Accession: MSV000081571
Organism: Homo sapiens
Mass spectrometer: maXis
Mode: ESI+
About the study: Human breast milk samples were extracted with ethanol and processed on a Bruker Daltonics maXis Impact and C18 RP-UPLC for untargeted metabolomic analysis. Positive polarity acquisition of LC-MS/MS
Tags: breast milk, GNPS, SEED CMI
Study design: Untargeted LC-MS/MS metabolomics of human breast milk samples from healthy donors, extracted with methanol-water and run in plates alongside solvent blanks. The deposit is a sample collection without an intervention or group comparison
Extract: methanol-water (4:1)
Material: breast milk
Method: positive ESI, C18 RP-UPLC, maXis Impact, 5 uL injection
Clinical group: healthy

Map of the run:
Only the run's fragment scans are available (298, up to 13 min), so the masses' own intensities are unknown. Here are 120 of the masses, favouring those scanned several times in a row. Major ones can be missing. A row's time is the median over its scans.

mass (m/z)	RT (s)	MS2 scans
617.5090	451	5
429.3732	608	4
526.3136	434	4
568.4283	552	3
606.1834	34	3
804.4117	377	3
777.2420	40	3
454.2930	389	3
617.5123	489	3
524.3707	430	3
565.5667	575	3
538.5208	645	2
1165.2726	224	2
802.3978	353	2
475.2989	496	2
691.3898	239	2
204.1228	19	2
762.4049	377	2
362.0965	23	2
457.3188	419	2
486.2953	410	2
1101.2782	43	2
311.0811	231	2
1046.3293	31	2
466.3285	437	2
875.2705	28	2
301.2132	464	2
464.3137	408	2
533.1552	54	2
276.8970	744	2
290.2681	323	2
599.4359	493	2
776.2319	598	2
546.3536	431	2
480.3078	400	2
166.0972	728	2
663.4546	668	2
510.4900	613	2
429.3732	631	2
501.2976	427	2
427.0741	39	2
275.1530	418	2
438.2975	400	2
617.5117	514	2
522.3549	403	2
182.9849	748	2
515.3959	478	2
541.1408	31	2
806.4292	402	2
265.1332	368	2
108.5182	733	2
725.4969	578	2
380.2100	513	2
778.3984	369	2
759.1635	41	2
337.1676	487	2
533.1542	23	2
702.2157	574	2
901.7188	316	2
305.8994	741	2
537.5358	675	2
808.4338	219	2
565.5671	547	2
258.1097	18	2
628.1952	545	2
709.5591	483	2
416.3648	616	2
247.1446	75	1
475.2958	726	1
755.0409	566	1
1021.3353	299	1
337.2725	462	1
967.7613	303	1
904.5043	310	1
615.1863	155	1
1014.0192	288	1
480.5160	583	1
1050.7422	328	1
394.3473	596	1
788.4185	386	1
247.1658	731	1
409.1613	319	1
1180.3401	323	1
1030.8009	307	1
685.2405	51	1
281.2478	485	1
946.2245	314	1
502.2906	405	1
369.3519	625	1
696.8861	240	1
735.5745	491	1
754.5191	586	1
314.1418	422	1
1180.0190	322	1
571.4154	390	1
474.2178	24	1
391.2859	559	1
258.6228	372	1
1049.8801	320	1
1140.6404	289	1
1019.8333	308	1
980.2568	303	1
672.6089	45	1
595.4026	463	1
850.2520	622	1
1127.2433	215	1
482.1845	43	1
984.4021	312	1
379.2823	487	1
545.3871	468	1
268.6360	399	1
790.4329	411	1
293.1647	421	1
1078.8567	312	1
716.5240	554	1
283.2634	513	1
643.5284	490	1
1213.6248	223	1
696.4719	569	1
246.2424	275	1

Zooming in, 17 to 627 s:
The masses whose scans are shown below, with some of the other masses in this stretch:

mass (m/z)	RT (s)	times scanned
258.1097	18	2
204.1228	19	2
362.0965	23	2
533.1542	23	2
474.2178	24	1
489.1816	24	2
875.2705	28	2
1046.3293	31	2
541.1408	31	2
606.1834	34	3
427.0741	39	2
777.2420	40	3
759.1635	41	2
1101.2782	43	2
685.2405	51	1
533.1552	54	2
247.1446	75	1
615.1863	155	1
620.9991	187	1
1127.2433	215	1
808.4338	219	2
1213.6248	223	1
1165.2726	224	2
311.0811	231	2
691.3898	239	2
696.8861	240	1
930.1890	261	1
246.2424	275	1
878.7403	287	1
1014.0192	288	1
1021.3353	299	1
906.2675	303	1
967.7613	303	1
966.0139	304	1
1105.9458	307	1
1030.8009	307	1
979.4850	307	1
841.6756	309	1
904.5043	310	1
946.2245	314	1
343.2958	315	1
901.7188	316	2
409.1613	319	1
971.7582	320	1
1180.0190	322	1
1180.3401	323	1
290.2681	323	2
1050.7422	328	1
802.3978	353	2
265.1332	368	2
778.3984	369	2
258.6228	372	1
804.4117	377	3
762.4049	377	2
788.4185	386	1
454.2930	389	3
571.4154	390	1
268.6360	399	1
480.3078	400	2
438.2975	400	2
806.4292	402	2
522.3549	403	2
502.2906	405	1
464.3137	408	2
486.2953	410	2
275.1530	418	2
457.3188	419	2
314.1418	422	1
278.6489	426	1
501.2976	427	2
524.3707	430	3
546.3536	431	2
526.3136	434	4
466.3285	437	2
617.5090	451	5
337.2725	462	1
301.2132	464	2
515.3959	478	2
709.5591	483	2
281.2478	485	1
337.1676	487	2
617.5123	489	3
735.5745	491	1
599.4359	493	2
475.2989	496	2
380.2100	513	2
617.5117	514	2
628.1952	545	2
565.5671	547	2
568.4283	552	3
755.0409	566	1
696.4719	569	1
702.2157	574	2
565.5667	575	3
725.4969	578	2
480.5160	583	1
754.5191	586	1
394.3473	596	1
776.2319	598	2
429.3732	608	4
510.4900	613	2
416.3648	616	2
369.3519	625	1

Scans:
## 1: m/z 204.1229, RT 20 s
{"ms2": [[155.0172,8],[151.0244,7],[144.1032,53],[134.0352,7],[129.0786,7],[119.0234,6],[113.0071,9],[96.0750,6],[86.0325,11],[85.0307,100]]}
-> Composition C9H18NO4+; not identified further. Much of the strong signal is not assigned to this ion.

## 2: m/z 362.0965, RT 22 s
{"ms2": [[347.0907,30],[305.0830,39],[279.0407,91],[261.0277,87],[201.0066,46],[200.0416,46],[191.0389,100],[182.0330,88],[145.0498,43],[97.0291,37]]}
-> Neutral losses: C6H12O6 to 182.0330. Fragments with one fitting formula: 145.0498 C6H9O4+. Formula: undetermined. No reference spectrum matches.

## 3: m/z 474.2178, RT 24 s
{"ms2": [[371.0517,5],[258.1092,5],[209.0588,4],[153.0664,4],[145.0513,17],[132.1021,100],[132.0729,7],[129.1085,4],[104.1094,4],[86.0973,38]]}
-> Fragments with one fitting formula: 145.0513 C7H5N4+, 132.1021 C6H14NO2+. Formula: undetermined. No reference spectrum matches.

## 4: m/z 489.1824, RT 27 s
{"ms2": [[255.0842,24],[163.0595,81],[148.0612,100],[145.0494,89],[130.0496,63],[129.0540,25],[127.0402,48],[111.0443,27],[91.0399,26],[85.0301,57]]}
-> Fragments with one fitting formula: 130.0496 C5H8NO3+, 111.0443 C6H7O2+. Formula: undetermined. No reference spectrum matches.

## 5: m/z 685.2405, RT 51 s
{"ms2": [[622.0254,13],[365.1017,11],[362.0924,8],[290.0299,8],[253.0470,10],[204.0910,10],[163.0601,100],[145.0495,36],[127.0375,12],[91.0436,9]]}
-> Best ion formula, uncertain: C24H45O22+.
Peaks:
- 145.0495 C6H9O4+
- 163.0601 C6H11O5+
- 365.1017 C21H17O6+

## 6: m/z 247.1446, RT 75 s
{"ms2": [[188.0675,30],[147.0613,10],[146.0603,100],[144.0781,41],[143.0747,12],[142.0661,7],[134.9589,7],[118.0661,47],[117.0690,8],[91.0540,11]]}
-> Best ion formula, uncertain: C14H19N2O2+. This scan alone may not settle the call.
Peaks:
- 91.0540 C7H7+
- 117.0690 C9H9+
- 118.0661 C8H8N+
- 142.0661 C10H8N+
- 146.0603 C9H8NO+

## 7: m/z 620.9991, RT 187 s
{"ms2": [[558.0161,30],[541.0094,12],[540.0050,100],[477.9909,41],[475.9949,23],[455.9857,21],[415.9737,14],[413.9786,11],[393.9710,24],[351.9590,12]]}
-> Likely inorganic or metal-containing ion.

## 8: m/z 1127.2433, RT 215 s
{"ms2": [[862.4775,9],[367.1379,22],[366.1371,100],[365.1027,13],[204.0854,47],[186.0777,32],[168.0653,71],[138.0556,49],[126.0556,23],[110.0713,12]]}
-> Fragments with one fitting formula: 168.0653 C8H10NO3+, 138.0556 C7H8NO2+, 126.0556 C6H8NO2+, 110.0713 C5H8N3+. Formula: undetermined. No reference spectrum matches.

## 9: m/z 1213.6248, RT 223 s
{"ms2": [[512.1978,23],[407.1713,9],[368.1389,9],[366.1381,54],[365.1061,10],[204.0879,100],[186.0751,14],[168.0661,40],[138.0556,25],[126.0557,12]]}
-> Fragments with one fitting formula: 168.0661 C8H10NO3+, 138.0556 C7H8NO2+. Formula: undetermined. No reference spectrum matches.

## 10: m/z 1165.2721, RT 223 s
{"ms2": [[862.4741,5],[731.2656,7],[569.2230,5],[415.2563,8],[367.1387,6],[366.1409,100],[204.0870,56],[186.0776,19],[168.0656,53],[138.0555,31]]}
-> Fragments with one fitting formula: 168.0656 C8H10NO3+, 138.0555 C7H8NO2+. Formula: undetermined. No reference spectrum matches.

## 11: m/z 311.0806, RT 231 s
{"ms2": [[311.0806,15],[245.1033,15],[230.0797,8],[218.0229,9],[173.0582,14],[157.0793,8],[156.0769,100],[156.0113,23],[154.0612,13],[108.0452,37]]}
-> Likely Sulfadimethoxine, COc1cc(NS(=O)(=O)c2ccc(N)cc2)nc(OC)n1 (C12H14N4O4S, [M+H]+). Class: Benzene and substituted derivatives.
Peaks:
- 108.0452 C6H6NO+
- 154.0612 C6H8N3O2+ (piece *Nc1cc(OC)nc(OC)n1)
- 156.0113 C6H6NO2S+ (piece *S(=O)(=O)c1ccc(N)cc1)
- 156.0769 C6H10N3O2+ (piece *Nc1cc(OC)nc(OC)n1)
- 173.0582 C9H7N3O+•
- 218.0229 C6H8N3O4S+ (piece *S(=O)(=O)Nc1cc(OC)nc(OC)n1)
- 245.1033 C12H13N4O2+ (loss of H2O2S)
- 311.0806 precursor
Possible structures for C12H14N4O4S [M+H]+ (probability):
- 0.78 Sulfadimethoxine, COc1cc(NS(=O)(=O)c2ccc(N)cc2)nc(OC)n1
- 0.09 sulphamoprine, COc1cc(OC)nc(NS(=O)(=O)c2ccc(N)cc2)n1
- 0.05 Sulfadoxine, COc1ncnc(NS(=O)(=O)c2ccc(N)cc2)c1OC
- 0.08 something else

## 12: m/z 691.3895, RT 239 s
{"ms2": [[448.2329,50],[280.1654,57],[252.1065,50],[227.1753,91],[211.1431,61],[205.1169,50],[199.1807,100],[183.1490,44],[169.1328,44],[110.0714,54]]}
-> Fragments with one fitting formula: 110.0714 C5H8N3+. Commonly read as 110.0714 (histidine immonium), though other structures fit. Formula: undetermined. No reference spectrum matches.

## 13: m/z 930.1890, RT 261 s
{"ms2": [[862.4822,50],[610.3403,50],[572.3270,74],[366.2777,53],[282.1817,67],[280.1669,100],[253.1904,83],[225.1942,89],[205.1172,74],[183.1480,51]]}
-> Formula: undetermined. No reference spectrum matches.

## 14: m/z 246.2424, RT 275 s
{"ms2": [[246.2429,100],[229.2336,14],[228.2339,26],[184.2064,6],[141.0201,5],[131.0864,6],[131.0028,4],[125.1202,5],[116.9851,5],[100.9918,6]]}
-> Composition C14H32NO2+; not identified further. This scan alone may not settle the call.

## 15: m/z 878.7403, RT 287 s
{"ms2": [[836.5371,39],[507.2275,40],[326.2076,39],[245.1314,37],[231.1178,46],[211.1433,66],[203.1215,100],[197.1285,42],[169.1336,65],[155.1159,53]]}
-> Fragments with one fitting formula: 169.1336 C9H17N2O+. Formula: undetermined. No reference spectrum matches.

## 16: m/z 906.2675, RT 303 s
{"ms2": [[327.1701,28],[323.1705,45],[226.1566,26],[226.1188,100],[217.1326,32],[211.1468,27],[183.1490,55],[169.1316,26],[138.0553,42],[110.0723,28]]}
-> Best ion formula, uncertain: C32H53NNaO27+.

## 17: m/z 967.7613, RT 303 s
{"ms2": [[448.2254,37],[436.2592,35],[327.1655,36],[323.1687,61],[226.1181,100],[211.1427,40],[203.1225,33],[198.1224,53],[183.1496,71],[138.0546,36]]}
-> Fragments with one fitting formula: 138.0546 C7H8NO2+. Formula: undetermined. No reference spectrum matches.

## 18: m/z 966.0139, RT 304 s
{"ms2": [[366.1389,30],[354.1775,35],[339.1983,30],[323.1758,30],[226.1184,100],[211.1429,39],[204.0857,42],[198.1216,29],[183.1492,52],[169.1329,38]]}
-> Formula: undetermined. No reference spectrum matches.

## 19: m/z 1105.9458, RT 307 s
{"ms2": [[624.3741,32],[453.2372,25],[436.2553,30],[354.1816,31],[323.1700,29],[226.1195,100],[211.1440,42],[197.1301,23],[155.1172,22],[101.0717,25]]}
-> Formula: undetermined. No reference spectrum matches.

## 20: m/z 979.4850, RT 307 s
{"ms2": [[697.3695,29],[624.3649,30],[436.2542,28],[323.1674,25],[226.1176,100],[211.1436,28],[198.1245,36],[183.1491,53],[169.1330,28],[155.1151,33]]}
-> Formula: undetermined. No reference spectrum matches.

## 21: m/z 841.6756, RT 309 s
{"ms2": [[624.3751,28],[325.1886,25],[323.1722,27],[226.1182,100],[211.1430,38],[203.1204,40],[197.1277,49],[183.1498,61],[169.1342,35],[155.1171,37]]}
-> Fragments with one fitting formula: 169.1342 C9H17N2O+. Formula: undetermined. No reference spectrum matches.

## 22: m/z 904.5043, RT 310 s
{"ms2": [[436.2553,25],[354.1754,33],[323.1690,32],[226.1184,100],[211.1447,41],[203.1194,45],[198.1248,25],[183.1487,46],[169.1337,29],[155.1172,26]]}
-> Fragments with one fitting formula: 169.1337 C9H17N2O+. Formula: undetermined. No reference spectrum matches.

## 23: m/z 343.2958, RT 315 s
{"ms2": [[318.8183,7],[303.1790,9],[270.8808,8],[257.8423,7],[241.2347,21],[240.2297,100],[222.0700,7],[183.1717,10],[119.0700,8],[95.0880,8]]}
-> Composition C19H39N2O3+; not identified further. This scan alone may not settle the call. Much of the strong signal is not assigned to this ion.

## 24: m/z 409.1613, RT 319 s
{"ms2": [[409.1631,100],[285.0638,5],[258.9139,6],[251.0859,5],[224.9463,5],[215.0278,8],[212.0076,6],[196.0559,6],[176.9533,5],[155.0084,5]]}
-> Best ion formula, uncertain: C22H26NaO6+.

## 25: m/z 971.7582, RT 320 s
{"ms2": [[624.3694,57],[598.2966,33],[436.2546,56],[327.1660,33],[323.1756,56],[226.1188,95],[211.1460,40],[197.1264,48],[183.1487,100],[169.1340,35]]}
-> Fragments with one fitting formula: 169.1340 C9H17N2O+. Formula: undetermined. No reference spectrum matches.

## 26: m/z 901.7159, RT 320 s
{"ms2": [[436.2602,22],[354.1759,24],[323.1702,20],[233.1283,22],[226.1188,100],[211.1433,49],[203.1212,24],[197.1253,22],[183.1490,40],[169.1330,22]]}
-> Formula: undetermined. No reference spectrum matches.

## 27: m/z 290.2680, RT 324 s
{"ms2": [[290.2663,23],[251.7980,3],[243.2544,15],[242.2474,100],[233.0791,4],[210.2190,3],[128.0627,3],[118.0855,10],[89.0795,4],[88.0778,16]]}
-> Best ion formula, uncertain: C16H36NO3+. This scan alone may not settle the call.
Peaks:
- 118.0855 C5H12NO2+
- 242.2474 C15H32NO+ (loss of CH4O2)
- 290.2663 precursor

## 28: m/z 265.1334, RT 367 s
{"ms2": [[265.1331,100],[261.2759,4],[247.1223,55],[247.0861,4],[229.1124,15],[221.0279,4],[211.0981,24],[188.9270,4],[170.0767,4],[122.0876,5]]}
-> Best ion formula, uncertain: C17H17N2O+. This scan alone may not settle the call.
Peaks:
- 247.1223 C17H15N2+ (loss of H2O)
- 265.1331 precursor

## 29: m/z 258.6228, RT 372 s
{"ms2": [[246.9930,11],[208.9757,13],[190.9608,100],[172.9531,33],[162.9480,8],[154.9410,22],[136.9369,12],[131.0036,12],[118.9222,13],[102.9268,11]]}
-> Likely inorganic or metal-containing ion. This scan alone may not settle the call.

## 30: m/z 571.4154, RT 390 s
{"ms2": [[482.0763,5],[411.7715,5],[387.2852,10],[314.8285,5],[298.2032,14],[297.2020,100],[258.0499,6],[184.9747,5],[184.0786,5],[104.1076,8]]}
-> Composition C30H60NaO8+; not identified further. This scan alone may not settle the call.

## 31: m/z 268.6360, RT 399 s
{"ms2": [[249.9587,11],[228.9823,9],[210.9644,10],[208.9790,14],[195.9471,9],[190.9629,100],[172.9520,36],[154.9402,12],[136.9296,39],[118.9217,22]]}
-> Likely inorganic or metal-containing ion.

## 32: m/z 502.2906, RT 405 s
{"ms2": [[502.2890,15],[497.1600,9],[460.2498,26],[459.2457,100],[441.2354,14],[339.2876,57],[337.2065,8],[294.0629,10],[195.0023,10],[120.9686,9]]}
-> Composition C23H46NNaO7P+; not identified further.

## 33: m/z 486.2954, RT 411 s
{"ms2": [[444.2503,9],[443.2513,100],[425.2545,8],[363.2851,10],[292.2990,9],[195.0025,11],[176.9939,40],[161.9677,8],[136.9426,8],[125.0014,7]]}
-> Best ion formula, uncertain: C23H46NNaO6P+.

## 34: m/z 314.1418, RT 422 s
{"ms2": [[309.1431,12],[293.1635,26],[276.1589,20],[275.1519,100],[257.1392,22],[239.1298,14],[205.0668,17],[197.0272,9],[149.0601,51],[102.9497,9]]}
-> Formula: undetermined. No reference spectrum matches.

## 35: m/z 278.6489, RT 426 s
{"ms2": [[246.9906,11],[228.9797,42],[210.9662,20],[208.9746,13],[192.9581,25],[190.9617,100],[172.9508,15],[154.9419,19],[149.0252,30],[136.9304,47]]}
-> Likely inorganic or metal-containing ion.

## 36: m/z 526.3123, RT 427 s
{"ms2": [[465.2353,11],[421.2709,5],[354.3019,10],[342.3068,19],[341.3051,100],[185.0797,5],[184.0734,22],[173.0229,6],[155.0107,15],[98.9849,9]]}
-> Tentatively the lipid LPS 18:0 (C24H48NO9P, [M+H]+).
Peaks:
- 98.9849 H4O4P+
- 155.0107 C3H8O5P+
- 184.0734 C5H15NO4P+
- 341.3051 C21H41O3+
- 421.2709 C21H42O6P+

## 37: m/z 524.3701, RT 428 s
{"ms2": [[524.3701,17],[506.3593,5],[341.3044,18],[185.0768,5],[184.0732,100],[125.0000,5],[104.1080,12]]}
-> [M+H]+ of LPC 18:0, C26H54NO7P (rule-based lipid annotation).
Peaks:
- 125.0000 C2H6O4P+
- 184.0732 C5H15NO4P+
- 341.3044 C21H41O3+
- 506.3593 C26H53NO6P+ (loss of H2O)
- 524.3701 precursor

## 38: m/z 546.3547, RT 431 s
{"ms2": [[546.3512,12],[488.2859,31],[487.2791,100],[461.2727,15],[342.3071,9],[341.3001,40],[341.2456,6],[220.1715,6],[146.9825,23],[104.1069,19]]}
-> Appears at about the same time as scan 37, and the two masses fit one molecule, C26H54NO7P, as [M+H]+ there and [M+Na]+ here. Probably LPC 18:0, C26H54NO7P, as [M+Na]+.
Peaks:
- 104.1069 C5H14NO+
- 146.9825 C2H5NaO4P+
- 341.2456 C16H38O5P+
- 487.2791 C23H45NaO7P+ (loss of C3H9N)
- 546.3512 precursor

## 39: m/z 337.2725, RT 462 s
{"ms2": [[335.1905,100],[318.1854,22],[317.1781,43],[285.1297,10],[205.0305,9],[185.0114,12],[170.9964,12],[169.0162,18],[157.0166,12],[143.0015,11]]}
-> Best ion formula, uncertain: C21H37O3+. This scan alone may not settle the call. Much of the strong signal is not assigned to this ion.

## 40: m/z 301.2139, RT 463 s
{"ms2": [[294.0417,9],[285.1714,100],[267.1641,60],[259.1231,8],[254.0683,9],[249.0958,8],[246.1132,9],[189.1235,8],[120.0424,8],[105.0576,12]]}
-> Best ion formula, uncertain: C18H30NaO2+. This scan alone may not settle the call. Much of the strong signal is not assigned to this ion.

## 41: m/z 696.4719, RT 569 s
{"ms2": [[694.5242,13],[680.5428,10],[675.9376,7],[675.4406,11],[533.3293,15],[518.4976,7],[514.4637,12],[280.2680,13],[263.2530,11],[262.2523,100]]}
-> Best ion formula, uncertain: C37H72KNO6P+. Another ion of the same compound would help confirm this.
Peaks:
- 262.2523 C18H32N+
- 514.4637 C34H60NO2+

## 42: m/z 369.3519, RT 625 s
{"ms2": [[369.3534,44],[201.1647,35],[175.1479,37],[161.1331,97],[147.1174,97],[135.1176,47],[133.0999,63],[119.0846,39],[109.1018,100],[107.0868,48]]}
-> Likely formula C27H48O2 ([M+H-2H2O]+, ion C27H45+). Class: Steroids and steroid derivatives.
Peaks:
- 109.1018 C8H13+
- 119.0846 C9H11+
- 135.1176 C10H15+
- 147.1174 C11H15+
- 161.1331 C12H17+
- 175.1479 C13H19+
- 201.1647 C15H21+
- 369.3534 precursor
Possible structures for C27H48O2 [M+H-2H2O]+ (probability):
- 0.13 5-beta-cholestan-3-beta,6-beta-diol, CC(C)CCCC(C)C1CCC2C3CC(O)C4CC(O)CCC4(C)C3CCC12C
- 0.06 CC(C)CCCC(C)C1CCC2C3CCC4CC(O)CC(O)C4(C)C3CCC12C
- 0.05 5beta-cholestane-3alpha,7alpha-diol, CC(C)CCCC(C)C1CCC2C3C(O)CC4CC(O)CCC4(C)C3CCC12C
- 0.05 5alpha-Hydroxycholesterol, CC(C)CCCC(C)C1CCC2C3CCC4(O)CC(O)CCC4(C)C3CCC12C
- 0.71 something else

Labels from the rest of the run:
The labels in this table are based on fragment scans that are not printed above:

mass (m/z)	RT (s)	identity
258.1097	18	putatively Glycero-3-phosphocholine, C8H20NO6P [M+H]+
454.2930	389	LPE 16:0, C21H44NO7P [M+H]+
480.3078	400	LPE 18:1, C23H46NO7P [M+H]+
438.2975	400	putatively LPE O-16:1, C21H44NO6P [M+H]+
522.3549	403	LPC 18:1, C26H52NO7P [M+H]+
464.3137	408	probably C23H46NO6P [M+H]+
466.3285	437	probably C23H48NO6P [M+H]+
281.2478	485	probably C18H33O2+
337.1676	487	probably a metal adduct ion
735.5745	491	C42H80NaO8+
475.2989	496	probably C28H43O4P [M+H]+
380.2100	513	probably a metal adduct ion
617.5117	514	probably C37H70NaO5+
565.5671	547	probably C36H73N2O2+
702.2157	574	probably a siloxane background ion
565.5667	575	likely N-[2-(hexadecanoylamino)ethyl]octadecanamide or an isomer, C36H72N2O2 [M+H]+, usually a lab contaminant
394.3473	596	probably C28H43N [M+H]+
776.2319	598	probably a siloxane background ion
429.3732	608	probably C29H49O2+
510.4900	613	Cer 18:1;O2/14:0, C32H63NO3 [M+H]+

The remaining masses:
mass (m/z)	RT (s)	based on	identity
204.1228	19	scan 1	probably C9H18NO4+ (the spectrum may be mixed)
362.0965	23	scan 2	unknown
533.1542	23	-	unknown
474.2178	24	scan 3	unknown
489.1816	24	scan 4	unknown
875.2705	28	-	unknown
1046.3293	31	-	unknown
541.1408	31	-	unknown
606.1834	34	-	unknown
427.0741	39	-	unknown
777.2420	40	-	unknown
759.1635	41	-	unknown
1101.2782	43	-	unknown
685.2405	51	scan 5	tentatively C24H45O22+
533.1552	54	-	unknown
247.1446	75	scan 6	tentatively C14H19N2O2+
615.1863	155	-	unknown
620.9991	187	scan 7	probably an inorganic or metal-containing ion
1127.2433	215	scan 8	unknown
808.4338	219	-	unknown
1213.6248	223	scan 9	unknown
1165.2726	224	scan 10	unknown
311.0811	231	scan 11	likely Sulfadimethoxine, C12H14N4O4S [M+H]+, often an added standard
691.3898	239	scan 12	unknown
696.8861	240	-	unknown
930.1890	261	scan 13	unknown
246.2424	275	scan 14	probably C14H32NO2+
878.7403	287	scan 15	unknown
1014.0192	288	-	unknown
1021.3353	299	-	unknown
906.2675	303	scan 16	tentatively C32H53NNaO27+
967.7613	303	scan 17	unknown
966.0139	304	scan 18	unknown
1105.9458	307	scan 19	unknown
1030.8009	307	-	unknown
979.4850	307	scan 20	unknown
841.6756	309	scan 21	unknown
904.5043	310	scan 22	unknown
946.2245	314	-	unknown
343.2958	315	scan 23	probably C19H39N2O3+ (the spectrum may be mixed)
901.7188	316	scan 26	unknown
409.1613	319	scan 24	tentatively C22H26NaO6+
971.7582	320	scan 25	unknown
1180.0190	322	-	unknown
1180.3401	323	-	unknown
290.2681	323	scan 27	tentatively C16H36NO3+
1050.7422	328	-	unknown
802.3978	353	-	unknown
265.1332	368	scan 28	tentatively C17H17N2O+
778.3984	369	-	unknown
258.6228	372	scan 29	probably an inorganic or metal-containing ion
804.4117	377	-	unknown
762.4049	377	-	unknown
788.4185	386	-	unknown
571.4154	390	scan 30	probably C30H60NaO8+
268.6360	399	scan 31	probably an inorganic or metal-containing ion
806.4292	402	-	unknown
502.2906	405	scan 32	probably C23H46NNaO7P+
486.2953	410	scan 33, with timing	probably [M+Na]+ of the molecule that gives 464.3137 (C23H46NO6P)
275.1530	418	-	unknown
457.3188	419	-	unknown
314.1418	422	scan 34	unknown
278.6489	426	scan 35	probably an inorganic or metal-containing ion
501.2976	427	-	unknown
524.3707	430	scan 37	LPC 18:0, C26H54NO7P [M+H]+
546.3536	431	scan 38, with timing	probably [M+Na]+ of the molecule that gives 524.3707 (LPC 18:0)
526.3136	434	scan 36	tentatively LPS 18:0, C24H48NO9P [M+H]+
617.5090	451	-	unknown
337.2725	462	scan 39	tentatively C21H37O3+ (the spectrum may be mixed)
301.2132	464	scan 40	tentatively C18H30NaO2+ (the spectrum may be mixed)
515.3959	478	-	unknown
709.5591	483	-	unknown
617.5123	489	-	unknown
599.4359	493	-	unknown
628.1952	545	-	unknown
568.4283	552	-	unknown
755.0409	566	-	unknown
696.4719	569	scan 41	tentatively C37H72KNO6P+
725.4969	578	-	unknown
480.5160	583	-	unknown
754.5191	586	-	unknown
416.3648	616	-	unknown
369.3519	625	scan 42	probably C27H48O2 [M+H-2H2O]+

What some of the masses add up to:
- At 408 s, 2 masses probably come from one molecule, C23H46NO6P: 464.3137 [M+H]+ and 486.2953 [M+Na]+.
- At 430 s, 2 masses probably come from one molecule, LPC 18:0 (C26H54NO7P): 524.3707 [M+H]+ and 546.3536 [M+Na]+.